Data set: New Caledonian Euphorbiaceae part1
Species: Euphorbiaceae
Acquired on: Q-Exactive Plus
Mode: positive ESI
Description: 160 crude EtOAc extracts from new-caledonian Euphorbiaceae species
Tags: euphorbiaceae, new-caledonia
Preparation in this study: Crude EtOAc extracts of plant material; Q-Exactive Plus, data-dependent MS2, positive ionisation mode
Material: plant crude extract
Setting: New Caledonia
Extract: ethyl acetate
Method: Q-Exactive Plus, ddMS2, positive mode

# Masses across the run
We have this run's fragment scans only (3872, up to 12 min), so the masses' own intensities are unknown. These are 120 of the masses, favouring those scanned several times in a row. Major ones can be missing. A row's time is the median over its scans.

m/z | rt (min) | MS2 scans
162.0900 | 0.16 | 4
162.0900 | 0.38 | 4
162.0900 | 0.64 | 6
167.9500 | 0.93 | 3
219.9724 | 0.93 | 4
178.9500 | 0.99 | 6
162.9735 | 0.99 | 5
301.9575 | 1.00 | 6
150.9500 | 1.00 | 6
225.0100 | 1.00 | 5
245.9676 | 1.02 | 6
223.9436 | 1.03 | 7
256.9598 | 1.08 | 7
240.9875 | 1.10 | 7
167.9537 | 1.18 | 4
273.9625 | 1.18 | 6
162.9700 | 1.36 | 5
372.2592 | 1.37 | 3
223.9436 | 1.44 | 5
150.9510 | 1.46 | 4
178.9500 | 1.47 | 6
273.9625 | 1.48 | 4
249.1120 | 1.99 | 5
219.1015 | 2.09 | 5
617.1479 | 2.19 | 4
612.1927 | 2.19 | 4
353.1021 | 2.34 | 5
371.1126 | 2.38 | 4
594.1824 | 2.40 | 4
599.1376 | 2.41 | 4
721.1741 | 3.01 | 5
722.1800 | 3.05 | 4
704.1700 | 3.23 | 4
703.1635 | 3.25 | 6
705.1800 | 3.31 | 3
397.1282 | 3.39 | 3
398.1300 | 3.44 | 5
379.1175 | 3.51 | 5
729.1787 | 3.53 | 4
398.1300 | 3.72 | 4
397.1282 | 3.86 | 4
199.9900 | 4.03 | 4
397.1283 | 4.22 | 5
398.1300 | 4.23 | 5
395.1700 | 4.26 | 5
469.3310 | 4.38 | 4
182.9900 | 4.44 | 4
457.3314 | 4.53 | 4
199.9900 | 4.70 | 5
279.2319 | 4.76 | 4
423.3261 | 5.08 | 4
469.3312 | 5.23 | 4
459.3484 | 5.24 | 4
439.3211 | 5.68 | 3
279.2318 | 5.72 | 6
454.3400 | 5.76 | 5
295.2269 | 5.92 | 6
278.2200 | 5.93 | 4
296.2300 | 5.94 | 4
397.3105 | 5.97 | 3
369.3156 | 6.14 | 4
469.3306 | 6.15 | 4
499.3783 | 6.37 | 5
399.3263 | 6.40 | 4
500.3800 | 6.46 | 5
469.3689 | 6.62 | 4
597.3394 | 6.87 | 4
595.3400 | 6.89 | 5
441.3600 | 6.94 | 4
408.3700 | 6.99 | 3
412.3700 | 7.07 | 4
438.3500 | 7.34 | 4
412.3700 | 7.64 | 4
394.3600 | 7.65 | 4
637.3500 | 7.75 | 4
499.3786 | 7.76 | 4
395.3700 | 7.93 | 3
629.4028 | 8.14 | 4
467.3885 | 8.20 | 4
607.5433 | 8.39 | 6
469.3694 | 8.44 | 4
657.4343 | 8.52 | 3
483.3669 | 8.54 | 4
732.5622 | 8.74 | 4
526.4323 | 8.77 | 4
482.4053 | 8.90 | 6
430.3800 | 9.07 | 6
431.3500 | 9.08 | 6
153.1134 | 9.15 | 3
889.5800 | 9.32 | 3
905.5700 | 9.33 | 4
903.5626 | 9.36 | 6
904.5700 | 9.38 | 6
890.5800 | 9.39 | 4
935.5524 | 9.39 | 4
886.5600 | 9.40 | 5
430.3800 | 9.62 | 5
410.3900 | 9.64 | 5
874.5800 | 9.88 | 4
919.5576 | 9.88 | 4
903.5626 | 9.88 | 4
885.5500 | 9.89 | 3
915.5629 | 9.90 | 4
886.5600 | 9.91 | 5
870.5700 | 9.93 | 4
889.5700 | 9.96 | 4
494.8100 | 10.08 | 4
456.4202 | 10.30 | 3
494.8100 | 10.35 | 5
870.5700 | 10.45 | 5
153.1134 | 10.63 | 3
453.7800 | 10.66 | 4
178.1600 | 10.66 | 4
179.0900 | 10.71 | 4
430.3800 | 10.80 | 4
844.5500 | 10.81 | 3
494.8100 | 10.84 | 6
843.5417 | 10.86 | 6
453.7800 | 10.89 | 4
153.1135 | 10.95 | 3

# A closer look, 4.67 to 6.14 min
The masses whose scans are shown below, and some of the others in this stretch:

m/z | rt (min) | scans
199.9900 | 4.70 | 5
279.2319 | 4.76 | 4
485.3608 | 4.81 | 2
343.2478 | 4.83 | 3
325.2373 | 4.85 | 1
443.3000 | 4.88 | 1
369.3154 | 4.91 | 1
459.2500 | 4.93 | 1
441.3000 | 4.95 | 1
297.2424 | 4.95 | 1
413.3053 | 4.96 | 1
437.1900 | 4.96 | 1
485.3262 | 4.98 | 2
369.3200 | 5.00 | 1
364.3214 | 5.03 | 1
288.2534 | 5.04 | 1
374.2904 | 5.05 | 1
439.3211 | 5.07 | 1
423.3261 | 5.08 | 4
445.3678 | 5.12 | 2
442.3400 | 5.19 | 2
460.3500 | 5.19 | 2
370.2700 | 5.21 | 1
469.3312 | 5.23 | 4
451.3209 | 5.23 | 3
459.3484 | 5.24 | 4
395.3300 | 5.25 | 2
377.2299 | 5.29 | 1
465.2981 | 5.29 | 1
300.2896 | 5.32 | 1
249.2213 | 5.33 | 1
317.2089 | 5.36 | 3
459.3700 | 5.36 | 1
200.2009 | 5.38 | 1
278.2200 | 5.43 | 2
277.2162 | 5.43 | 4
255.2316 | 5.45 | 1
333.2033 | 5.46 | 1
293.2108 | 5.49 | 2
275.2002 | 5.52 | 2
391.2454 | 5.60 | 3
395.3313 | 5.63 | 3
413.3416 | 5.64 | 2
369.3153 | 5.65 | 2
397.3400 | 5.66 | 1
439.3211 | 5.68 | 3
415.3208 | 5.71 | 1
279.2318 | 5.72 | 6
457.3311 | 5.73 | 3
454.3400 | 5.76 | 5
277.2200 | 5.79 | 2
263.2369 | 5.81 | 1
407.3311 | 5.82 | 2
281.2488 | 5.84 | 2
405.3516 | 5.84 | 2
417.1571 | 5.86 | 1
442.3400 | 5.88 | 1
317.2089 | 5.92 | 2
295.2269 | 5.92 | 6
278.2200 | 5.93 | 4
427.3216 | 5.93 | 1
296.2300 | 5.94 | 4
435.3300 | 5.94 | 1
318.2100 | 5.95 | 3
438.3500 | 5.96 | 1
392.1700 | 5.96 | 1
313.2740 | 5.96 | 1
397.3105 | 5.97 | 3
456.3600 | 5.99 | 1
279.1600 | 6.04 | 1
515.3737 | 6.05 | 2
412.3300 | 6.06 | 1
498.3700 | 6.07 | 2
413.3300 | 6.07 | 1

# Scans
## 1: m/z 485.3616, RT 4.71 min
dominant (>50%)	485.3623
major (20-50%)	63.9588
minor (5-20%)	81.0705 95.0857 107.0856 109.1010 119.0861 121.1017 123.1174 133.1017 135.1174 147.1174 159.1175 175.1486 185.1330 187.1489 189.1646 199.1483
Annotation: Small ions: 159.1175 C12H15+, 147.1174 C11H15+, 133.1017 C10H13+, 123.1174 C9H15+, 119.0861 C9H11+, 109.1010 C8H13+, 107.0856 C8H11+, 95.0857 C7H11+, 81.0705 C6H9+. Formula: undetermined. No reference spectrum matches.

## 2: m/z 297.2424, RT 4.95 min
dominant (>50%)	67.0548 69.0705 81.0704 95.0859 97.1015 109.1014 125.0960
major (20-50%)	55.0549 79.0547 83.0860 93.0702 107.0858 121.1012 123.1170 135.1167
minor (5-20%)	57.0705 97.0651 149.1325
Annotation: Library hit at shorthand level: FA 18:2;O | C18H32O3 | [M+H]+. The places of the oxygens and of any double bond are not determined.
Peaks: 55.0549: C4H7+; 57.0705: C4H9+; 67.0548: C5H7+; 69.0705: C5H9+; 79.0547: C6H7+; 81.0704: C6H9+; 83.0860: C6H11+; 93.0702: C7H9+; 95.0859: C7H11+; 97.0651: C6H9O+; 97.1015: C7H13+; 107.0858: C8H11+; 109.1014: C8H13+; 123.1170: C9H15+; 125.0960: C8H13O+; 149.1325: C11H17+

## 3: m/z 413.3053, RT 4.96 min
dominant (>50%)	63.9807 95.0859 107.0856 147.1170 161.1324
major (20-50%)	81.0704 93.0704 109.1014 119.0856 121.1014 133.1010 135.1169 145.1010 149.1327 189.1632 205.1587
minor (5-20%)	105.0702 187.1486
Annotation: Small ions: 161.1324 C12H17+, 149.1327 C11H17+, 147.1170 C11H15+, 145.1010 C11H13+, 133.1010 C10H13+, 119.0856 C9H11+, 109.1014 C8H13+, 107.0856 C8H11+, 105.0702 C8H9+, 95.0859 C7H11+, 93.0704 C7H9+, 81.0704 C6H9+. Formula: undetermined. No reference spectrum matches.

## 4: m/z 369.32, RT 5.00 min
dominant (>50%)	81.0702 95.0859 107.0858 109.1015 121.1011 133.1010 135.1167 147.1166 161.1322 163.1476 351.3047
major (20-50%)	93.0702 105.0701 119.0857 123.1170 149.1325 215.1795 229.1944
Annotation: Small ions: 161.1322 C12H17+, 149.1325 C11H17+, 147.1166 C11H15+, 133.1010 C10H13+, 123.1170 C9H15+, 119.0857 C9H11+, 109.1015 C8H13+, 107.0858 C8H11+, 105.0701 C8H9+, 95.0859 C7H11+, 93.0702 C7H9+, 81.0702 C6H9+. Formula: undetermined. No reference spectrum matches.

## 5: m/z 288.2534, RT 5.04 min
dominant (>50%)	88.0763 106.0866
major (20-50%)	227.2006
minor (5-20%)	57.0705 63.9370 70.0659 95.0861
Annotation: Level 2: Lauryl diethanolamide | C16H33NO3 | [M+H]+ | CCCCCCCCCCCC(=O)N(CCO)CCO Chain, branch and double-bond positions are not determined.
Peaks: 57.0705: C4H9+; 70.0659: C4H8N+; 88.0763: C4H10NO+; 95.0861: C7H11+; 106.0866: C4H12NO2+; 227.2006: C14H27O2+

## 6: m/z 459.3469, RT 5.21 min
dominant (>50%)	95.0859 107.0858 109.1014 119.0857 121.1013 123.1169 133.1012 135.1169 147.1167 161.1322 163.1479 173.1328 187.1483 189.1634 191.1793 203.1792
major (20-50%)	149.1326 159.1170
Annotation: C29H46O4, seen as [M+H]+. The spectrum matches Platanic acid, CC12CCC3(C(=O)O)CCC(C(C)=O)C3C1CCC1C3(C)CCC(O)C(C)(C)C3CCC12C (MSI level 2).
Peaks: 95.0859: C7H11+; 107.0858: C8H11+; 109.1014: C8H13+; 119.0857: C9H11+; 123.1169: C9H15+; 133.1012: C10H13+; 147.1167: C11H15+; 149.1326: C11H17+; 159.1170: C12H15+; 161.1322: C12H17+; 163.1479: C12H19+; 173.1328: C13H17+; 187.1483: C14H19+; 189.1634: C14H21+; 191.1793: C14H23+; 203.1792: C15H23+

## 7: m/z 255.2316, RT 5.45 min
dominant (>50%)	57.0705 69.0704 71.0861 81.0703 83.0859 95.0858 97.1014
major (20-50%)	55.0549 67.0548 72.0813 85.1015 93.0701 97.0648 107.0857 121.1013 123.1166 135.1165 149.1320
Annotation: [M+H]+ of FA 16:1, C16H30O2; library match, given at the level the spectrum supports.
Peaks: 55.0549: C4H7+; 57.0705: C4H9+; 67.0548: C5H7+; 69.0704: C5H9+; 71.0861: C5H11+; 81.0703: C6H9+; 83.0859: C6H11+; 85.1015: C6H13+; 93.0701: C7H9+; 95.0858: C7H11+; 97.0648: C6H9O+; 97.1014: C7H13+; 107.0857: C8H11+; 123.1166: C9H15+

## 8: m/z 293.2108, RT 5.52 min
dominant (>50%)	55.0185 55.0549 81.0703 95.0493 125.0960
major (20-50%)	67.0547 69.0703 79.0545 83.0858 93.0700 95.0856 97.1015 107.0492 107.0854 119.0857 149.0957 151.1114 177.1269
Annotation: [M+H-H2O]+ of FA 18:3;O2, C18H30O4; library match, given at the level the spectrum supports.
Peaks: 55.0185: C3H3O+; 55.0549: C4H7+; 67.0547: C5H7+; 69.0703: C5H9+; 79.0545: C6H7+; 81.0703: C6H9+; 83.0858: C6H11+; 93.0700: C7H9+; 95.0493: C6H7O+; 95.0856: C7H11+; 97.1015: C7H13+; 107.0492: C7H7O+; 107.0854: C8H11+; 119.0857: C9H11+; 125.0960: C8H13O+; 149.0957: C10H13O+; 151.1114: C10H15O+; 177.1269: C12H17O+

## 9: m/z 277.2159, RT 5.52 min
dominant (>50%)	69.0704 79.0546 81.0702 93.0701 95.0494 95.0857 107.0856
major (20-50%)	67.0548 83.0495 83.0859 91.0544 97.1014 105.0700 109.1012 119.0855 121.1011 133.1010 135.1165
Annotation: [M+H]+ of FA 18:4, C18H28O2; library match, given at the level the spectrum supports.
Peaks: 67.0548: C5H7+; 69.0704: C5H9+; 79.0546: C6H7+; 81.0702: C6H9+; 83.0495: C5H7O+; 83.0859: C6H11+; 91.0544: C7H7+; 93.0701: C7H9+; 95.0494: C6H7O+; 95.0857: C7H11+; 97.1014: C7H13+; 105.0700: C8H9+; 107.0856: C8H11+; 109.1012: C8H13+; 119.0855: C9H11+; 133.1010: C10H13+

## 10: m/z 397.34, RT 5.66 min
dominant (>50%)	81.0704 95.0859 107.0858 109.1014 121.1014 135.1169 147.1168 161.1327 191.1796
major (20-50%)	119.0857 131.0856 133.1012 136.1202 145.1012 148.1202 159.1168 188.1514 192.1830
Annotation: Small ions: 161.1327 C12H17+, 159.1168 C12H15+, 147.1168 C11H15+, 145.1012 C11H13+, 133.1012 C10H13+, 131.0856 C10H11+, 119.0857 C9H11+, 109.1014 C8H13+, 107.0858 C8H11+, 95.0859 C7H11+, 81.0704 C6H9+. Formula: undetermined. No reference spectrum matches.

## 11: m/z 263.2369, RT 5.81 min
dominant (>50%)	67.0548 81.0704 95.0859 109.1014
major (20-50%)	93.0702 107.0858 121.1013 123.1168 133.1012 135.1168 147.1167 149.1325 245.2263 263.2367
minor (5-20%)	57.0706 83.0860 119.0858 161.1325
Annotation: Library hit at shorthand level: FA 18:2 | C18H32O2 | [M+H-H2O]+.
Peaks: 57.0706: C4H9+; 67.0548: C5H7+; 81.0704: C6H9+; 83.0860: C6H11+; 93.0702: C7H9+; 95.0859: C7H11+; 107.0858: C8H11+; 109.1014: C8H13+; 119.0858: C9H11+; 123.1168: C9H15+; 133.1012: C10H13+; 147.1167: C11H15+; 149.1325: C11H17+; 161.1325: C12H17+; 263.2367: precursor

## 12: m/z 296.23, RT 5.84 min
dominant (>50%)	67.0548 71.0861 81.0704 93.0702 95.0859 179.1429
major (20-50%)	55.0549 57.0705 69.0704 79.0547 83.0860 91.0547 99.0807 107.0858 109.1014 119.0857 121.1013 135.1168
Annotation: Tentatively the lipid FA 18:3;O (C18H30O3, [M+H]+). What was isolated is the M+1 isotope of that ion.

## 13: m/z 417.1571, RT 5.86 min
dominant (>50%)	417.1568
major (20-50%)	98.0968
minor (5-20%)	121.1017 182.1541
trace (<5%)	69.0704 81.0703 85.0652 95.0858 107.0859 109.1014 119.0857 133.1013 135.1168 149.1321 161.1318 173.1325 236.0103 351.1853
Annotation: Small ions: 173.1325 C13H17+, 149.1321 C11H17+, 133.1013 C10H13+, 119.0857 C9H11+, 109.1014 C8H13+, 107.0859 C8H11+, 98.0968 C6H12N+, 95.0858 C7H11+, 85.0652 C5H9O+, 81.0703 C6H9+, 69.0704 C5H9+. Formula: undetermined. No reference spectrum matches.

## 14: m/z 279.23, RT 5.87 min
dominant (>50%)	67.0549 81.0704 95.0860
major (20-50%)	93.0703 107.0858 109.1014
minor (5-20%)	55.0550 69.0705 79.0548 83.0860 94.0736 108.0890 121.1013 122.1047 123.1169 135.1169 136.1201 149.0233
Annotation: Small ions: 123.1169 C9H15+, 83.0860 C6H11+, 79.0548 C6H7+, 69.0705 C5H9+, 67.0549 C5H7+. Formula: undetermined. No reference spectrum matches.

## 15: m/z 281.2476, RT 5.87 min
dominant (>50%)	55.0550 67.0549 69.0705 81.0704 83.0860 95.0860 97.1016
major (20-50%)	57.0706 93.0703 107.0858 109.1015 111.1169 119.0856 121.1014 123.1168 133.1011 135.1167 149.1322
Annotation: C18H32O2, seen as [M+H]+: FA 18:2.
Peaks: 55.0550: C4H7+; 57.0706: C4H9+; 67.0549: C5H7+; 69.0705: C5H9+; 81.0704: C6H9+; 83.0860: C6H11+; 93.0703: C7H9+; 95.0860: C7H11+; 97.1016: C7H13+; 107.0858: C8H11+; 109.1015: C8H13+; 111.1169: C8H15+; 119.0856: C9H11+; 123.1168: C9H15+; 133.1011: C10H13+; 149.1322: C11H17+

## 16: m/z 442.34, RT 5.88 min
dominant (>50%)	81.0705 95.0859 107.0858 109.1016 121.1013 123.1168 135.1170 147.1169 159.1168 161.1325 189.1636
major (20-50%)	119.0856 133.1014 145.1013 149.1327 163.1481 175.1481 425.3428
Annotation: Ion formula C29H45O3+; adduct and structure open. What was isolated is the M+1 isotope of that ion.

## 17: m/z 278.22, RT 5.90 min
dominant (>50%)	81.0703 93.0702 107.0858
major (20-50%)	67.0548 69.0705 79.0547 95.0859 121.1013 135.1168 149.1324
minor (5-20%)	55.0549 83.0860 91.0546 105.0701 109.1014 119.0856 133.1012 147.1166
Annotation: Tentative composition C18H29O2+. What was isolated is the M+1 isotope of that ion.

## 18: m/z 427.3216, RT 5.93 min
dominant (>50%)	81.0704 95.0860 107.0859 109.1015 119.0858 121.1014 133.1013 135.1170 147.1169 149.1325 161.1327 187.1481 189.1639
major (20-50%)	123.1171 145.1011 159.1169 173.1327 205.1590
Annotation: Small ions: 173.1327 C13H17+, 161.1327 C12H17+, 159.1169 C12H15+, 149.1325 C11H17+, 147.1169 C11H15+, 145.1011 C11H13+, 133.1013 C10H13+, 123.1171 C9H15+, 119.0858 C9H11+, 109.1015 C8H13+, 107.0859 C8H11+, 95.0860 C7H11+, 81.0704 C6H9+. Formula: undetermined. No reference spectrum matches.

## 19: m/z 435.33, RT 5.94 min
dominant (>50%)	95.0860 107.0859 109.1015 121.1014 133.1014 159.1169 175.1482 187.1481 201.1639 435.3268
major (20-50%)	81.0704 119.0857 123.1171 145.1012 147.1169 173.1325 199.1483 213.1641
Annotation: Small ions: 173.1325 C13H17+, 159.1169 C12H15+, 147.1169 C11H15+, 145.1012 C11H13+, 133.1014 C10H13+, 123.1171 C9H15+, 119.0857 C9H11+, 109.1015 C8H13+, 107.0859 C8H11+, 95.0860 C7H11+, 81.0704 C6H9+. Formula: undetermined. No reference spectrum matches.

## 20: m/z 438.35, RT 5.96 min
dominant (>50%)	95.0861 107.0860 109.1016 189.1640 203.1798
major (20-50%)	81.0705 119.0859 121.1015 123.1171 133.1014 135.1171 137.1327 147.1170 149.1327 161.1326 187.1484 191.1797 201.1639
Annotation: Small ions: 161.1326 C12H17+, 149.1327 C11H17+, 147.1170 C11H15+, 137.1327 C10H17+, 133.1014 C10H13+, 123.1171 C9H15+, 119.0859 C9H11+, 109.1016 C8H13+, 107.0860 C8H11+, 95.0861 C7H11+, 81.0705 C6H9+. Formula: undetermined. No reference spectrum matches.

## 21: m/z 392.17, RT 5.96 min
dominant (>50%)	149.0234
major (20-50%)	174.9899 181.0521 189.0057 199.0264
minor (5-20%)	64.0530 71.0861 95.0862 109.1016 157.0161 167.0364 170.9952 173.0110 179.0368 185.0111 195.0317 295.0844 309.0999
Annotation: Likely metal adduct ion. This scan alone may not settle the call.

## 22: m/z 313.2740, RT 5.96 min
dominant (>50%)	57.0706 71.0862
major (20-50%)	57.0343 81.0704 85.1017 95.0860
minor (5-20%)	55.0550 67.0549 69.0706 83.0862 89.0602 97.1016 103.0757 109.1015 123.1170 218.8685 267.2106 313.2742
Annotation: Small ions: 123.1170 C9H15+, 109.1015 C8H13+, 103.0757 C5H11O2+, 97.1016 C7H13+, 95.0860 C7H11+, 89.0602 C4H9O2+, 85.1017 C6H13+, 83.0862 C6H11+, 81.0704 C6H9+, 71.0862 C5H11+, 67.0549 C5H7+. Formula: undetermined. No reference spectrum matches.

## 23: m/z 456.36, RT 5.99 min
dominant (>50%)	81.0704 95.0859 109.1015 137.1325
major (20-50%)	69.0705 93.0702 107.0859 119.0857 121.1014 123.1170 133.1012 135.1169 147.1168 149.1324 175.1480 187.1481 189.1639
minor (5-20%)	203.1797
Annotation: Small ions: 149.1324 C11H17+, 147.1168 C11H15+, 137.1325 C10H17+, 133.1012 C10H13+, 123.1170 C9H15+, 119.0857 C9H11+, 109.1015 C8H13+, 107.0859 C8H11+, 95.0859 C7H11+, 93.0702 C7H9+, 81.0704 C6H9+, 69.0705 C5H9+. Formula: undetermined. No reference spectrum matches.

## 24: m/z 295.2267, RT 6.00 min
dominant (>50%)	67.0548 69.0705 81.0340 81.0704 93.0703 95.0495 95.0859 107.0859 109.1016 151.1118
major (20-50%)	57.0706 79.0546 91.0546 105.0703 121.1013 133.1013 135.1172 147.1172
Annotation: FA 18:3;O, C18H30O3, [M+H]+ (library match).
Peaks: 57.0706: C4H9+; 67.0548: C5H7+; 69.0705: C5H9+; 79.0546: C6H7+; 81.0340: C5H5O+; 81.0704: C6H9+; 91.0546: C7H7+; 93.0703: C7H9+; 95.0495: C6H7O+; 95.0859: C7H11+; 105.0703: C8H9+; 107.0859: C8H11+; 109.1016: C8H13+; 133.1013: C10H13+; 147.1172: C11H15+; 151.1118: C10H15O+

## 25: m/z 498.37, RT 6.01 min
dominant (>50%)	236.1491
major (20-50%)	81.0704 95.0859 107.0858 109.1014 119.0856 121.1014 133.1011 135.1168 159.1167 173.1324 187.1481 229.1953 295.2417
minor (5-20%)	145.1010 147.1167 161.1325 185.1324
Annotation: Small ions: 173.1324 C13H17+, 161.1325 C12H17+, 159.1167 C12H15+, 147.1167 C11H15+, 145.1010 C11H13+, 133.1011 C10H13+, 119.0856 C9H11+, 109.1014 C8H13+, 107.0858 C8H11+, 95.0859 C7H11+, 81.0704 C6H9+. Formula: undetermined. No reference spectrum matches.

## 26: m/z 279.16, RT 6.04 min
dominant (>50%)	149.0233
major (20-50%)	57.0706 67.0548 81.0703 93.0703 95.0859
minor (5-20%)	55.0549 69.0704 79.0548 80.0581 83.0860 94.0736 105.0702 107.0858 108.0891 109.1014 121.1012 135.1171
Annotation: Small ions: 109.1014 C8H13+, 107.0858 C8H11+, 105.0702 C8H9+, 95.0859 C7H11+, 93.0703 C7H9+, 83.0860 C6H11+, 81.0703 C6H9+, 79.0548 C6H7+, 69.0704 C5H9+, 67.0548 C5H7+, 55.0549 C4H7+. Formula: undetermined. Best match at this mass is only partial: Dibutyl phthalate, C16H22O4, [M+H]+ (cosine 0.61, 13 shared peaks).

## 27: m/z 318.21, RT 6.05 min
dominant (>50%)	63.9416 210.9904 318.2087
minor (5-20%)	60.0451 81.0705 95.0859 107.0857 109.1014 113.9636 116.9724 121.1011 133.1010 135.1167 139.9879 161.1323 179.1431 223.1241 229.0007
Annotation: Small ions: 109.1014 C8H13+, 107.0857 C8H11+, 95.0859 C7H11+, 81.0705 C6H9+. Formula: undetermined. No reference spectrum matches.

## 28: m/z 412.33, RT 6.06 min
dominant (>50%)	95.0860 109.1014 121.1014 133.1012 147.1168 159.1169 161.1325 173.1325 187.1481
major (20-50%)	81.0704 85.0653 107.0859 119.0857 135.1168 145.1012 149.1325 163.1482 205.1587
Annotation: Tentative composition C28H43O2+. What was isolated is the M+1 isotope of that ion.

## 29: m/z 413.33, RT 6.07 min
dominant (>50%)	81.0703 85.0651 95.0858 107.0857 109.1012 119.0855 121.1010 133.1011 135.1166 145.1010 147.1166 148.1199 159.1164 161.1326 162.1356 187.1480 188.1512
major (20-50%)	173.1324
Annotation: Small ions: 173.1324 C13H17+, 161.1326 C12H17+, 159.1164 C12H15+, 147.1166 C11H15+, 145.1010 C11H13+, 133.1011 C10H13+, 119.0855 C9H11+, 109.1012 C8H13+, 107.0857 C8H11+, 95.0858 C7H11+, 85.0651 C5H9O+, 81.0703 C6H9+. Formula: undetermined. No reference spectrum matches.

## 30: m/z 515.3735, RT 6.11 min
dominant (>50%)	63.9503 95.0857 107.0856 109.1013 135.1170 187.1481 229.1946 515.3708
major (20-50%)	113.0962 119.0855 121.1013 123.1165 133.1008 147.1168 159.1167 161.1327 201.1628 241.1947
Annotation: Small ions: 161.1327 C12H17+, 159.1167 C12H15+, 147.1168 C11H15+, 133.1008 C10H13+, 123.1165 C9H15+, 119.0855 C9H11+, 113.0962 C7H13O+, 109.1013 C8H13+, 107.0856 C8H11+, 95.0857 C7H11+. Formula: undetermined. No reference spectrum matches.

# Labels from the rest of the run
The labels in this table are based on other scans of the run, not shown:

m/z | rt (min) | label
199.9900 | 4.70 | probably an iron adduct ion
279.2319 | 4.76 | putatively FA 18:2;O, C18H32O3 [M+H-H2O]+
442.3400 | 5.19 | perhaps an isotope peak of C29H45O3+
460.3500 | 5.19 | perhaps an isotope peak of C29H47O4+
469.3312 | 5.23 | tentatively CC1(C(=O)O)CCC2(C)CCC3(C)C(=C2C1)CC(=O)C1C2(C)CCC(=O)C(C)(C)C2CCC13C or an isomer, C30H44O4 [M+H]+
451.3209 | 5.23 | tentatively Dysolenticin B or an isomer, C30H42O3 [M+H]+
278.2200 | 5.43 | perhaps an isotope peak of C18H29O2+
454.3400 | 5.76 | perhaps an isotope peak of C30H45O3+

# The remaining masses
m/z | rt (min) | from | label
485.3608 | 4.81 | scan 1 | unknown
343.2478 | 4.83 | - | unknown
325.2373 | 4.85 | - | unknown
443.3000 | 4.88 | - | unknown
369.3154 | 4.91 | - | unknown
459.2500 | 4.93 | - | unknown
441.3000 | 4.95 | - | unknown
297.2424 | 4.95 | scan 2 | putatively FA 18:2;O, C18H32O3 [M+H]+
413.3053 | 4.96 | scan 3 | unknown
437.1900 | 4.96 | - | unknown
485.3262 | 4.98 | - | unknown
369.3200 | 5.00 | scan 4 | unknown
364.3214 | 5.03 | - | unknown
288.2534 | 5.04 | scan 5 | putatively Lauryl diethanolamide or an isomer, C16H33NO3 [M+H]+, usually a lab contaminant
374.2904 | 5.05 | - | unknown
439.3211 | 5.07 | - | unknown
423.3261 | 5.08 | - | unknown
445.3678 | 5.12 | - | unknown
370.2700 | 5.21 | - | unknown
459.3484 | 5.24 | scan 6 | putatively Platanic acid, C29H46O4 [M+H]+
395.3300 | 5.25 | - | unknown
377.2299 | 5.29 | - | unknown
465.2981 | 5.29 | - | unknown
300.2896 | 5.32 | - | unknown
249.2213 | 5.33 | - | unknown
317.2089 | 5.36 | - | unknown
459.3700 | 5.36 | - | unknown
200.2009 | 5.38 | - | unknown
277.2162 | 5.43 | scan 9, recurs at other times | putatively FA 18:4, C18H28O2 [M+H]+ (perhaps background, or a peak's tail)
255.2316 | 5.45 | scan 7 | putatively FA 16:1, C16H30O2 [M+H]+
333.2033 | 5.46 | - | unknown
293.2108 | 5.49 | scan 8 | putatively FA 18:3;O2, C18H30O4 [M+H-H2O]+
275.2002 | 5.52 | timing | probably [M+H-2H2O]+ of the molecule that gives 293.2108 (putatively FA 18:3;O2)
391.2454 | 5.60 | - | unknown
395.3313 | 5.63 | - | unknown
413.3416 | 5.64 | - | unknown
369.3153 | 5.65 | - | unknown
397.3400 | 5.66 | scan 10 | unknown
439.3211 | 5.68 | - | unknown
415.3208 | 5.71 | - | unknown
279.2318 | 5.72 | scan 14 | unknown
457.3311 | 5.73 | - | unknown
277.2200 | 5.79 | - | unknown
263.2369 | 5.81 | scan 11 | putatively FA 18:2, C18H32O2 [M+H-H2O]+
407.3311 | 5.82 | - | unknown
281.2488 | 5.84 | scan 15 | putatively FA 18:2, C18H32O2 [M+H]+
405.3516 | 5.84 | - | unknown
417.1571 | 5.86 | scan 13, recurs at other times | unknown (perhaps background, or a peak's tail)
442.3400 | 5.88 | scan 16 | perhaps an isotope peak of C29H45O3+
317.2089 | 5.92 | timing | probably [M+Na]+ of the molecule that gives 295.2269 (putatively FA 18:3;O)
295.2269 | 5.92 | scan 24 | putatively FA 18:3;O, C18H30O3 [M+H]+
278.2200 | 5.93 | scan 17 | perhaps an isotope peak of C18H29O2+
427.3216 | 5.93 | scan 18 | unknown
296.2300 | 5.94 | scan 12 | perhaps an isotope peak of C18H31O3+
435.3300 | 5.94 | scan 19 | unknown
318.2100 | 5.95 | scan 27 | unknown
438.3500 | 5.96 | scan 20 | unknown
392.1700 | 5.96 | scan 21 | probably a metal adduct ion
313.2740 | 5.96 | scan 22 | unknown
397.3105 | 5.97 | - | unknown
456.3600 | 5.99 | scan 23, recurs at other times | unknown (perhaps background, or a peak's tail)
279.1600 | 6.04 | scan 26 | unknown
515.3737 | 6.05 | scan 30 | unknown
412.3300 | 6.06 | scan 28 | perhaps an isotope peak of C28H43O2+
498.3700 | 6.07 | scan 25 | unknown
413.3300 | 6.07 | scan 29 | unknown

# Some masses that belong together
- At 5.49 min, 2 masses probably come from one molecule, putatively FA 18:3;O2 (C18H30O4): 293.2108 [M+H-H2O]+ and 275.2002 [M+H-2H2O]+.
- At 5.92 min, 2 masses probably come from one molecule, putatively FA 18:3;O (C18H30O3): 295.2269 [M+H]+ and 317.2089 [M+Na]+.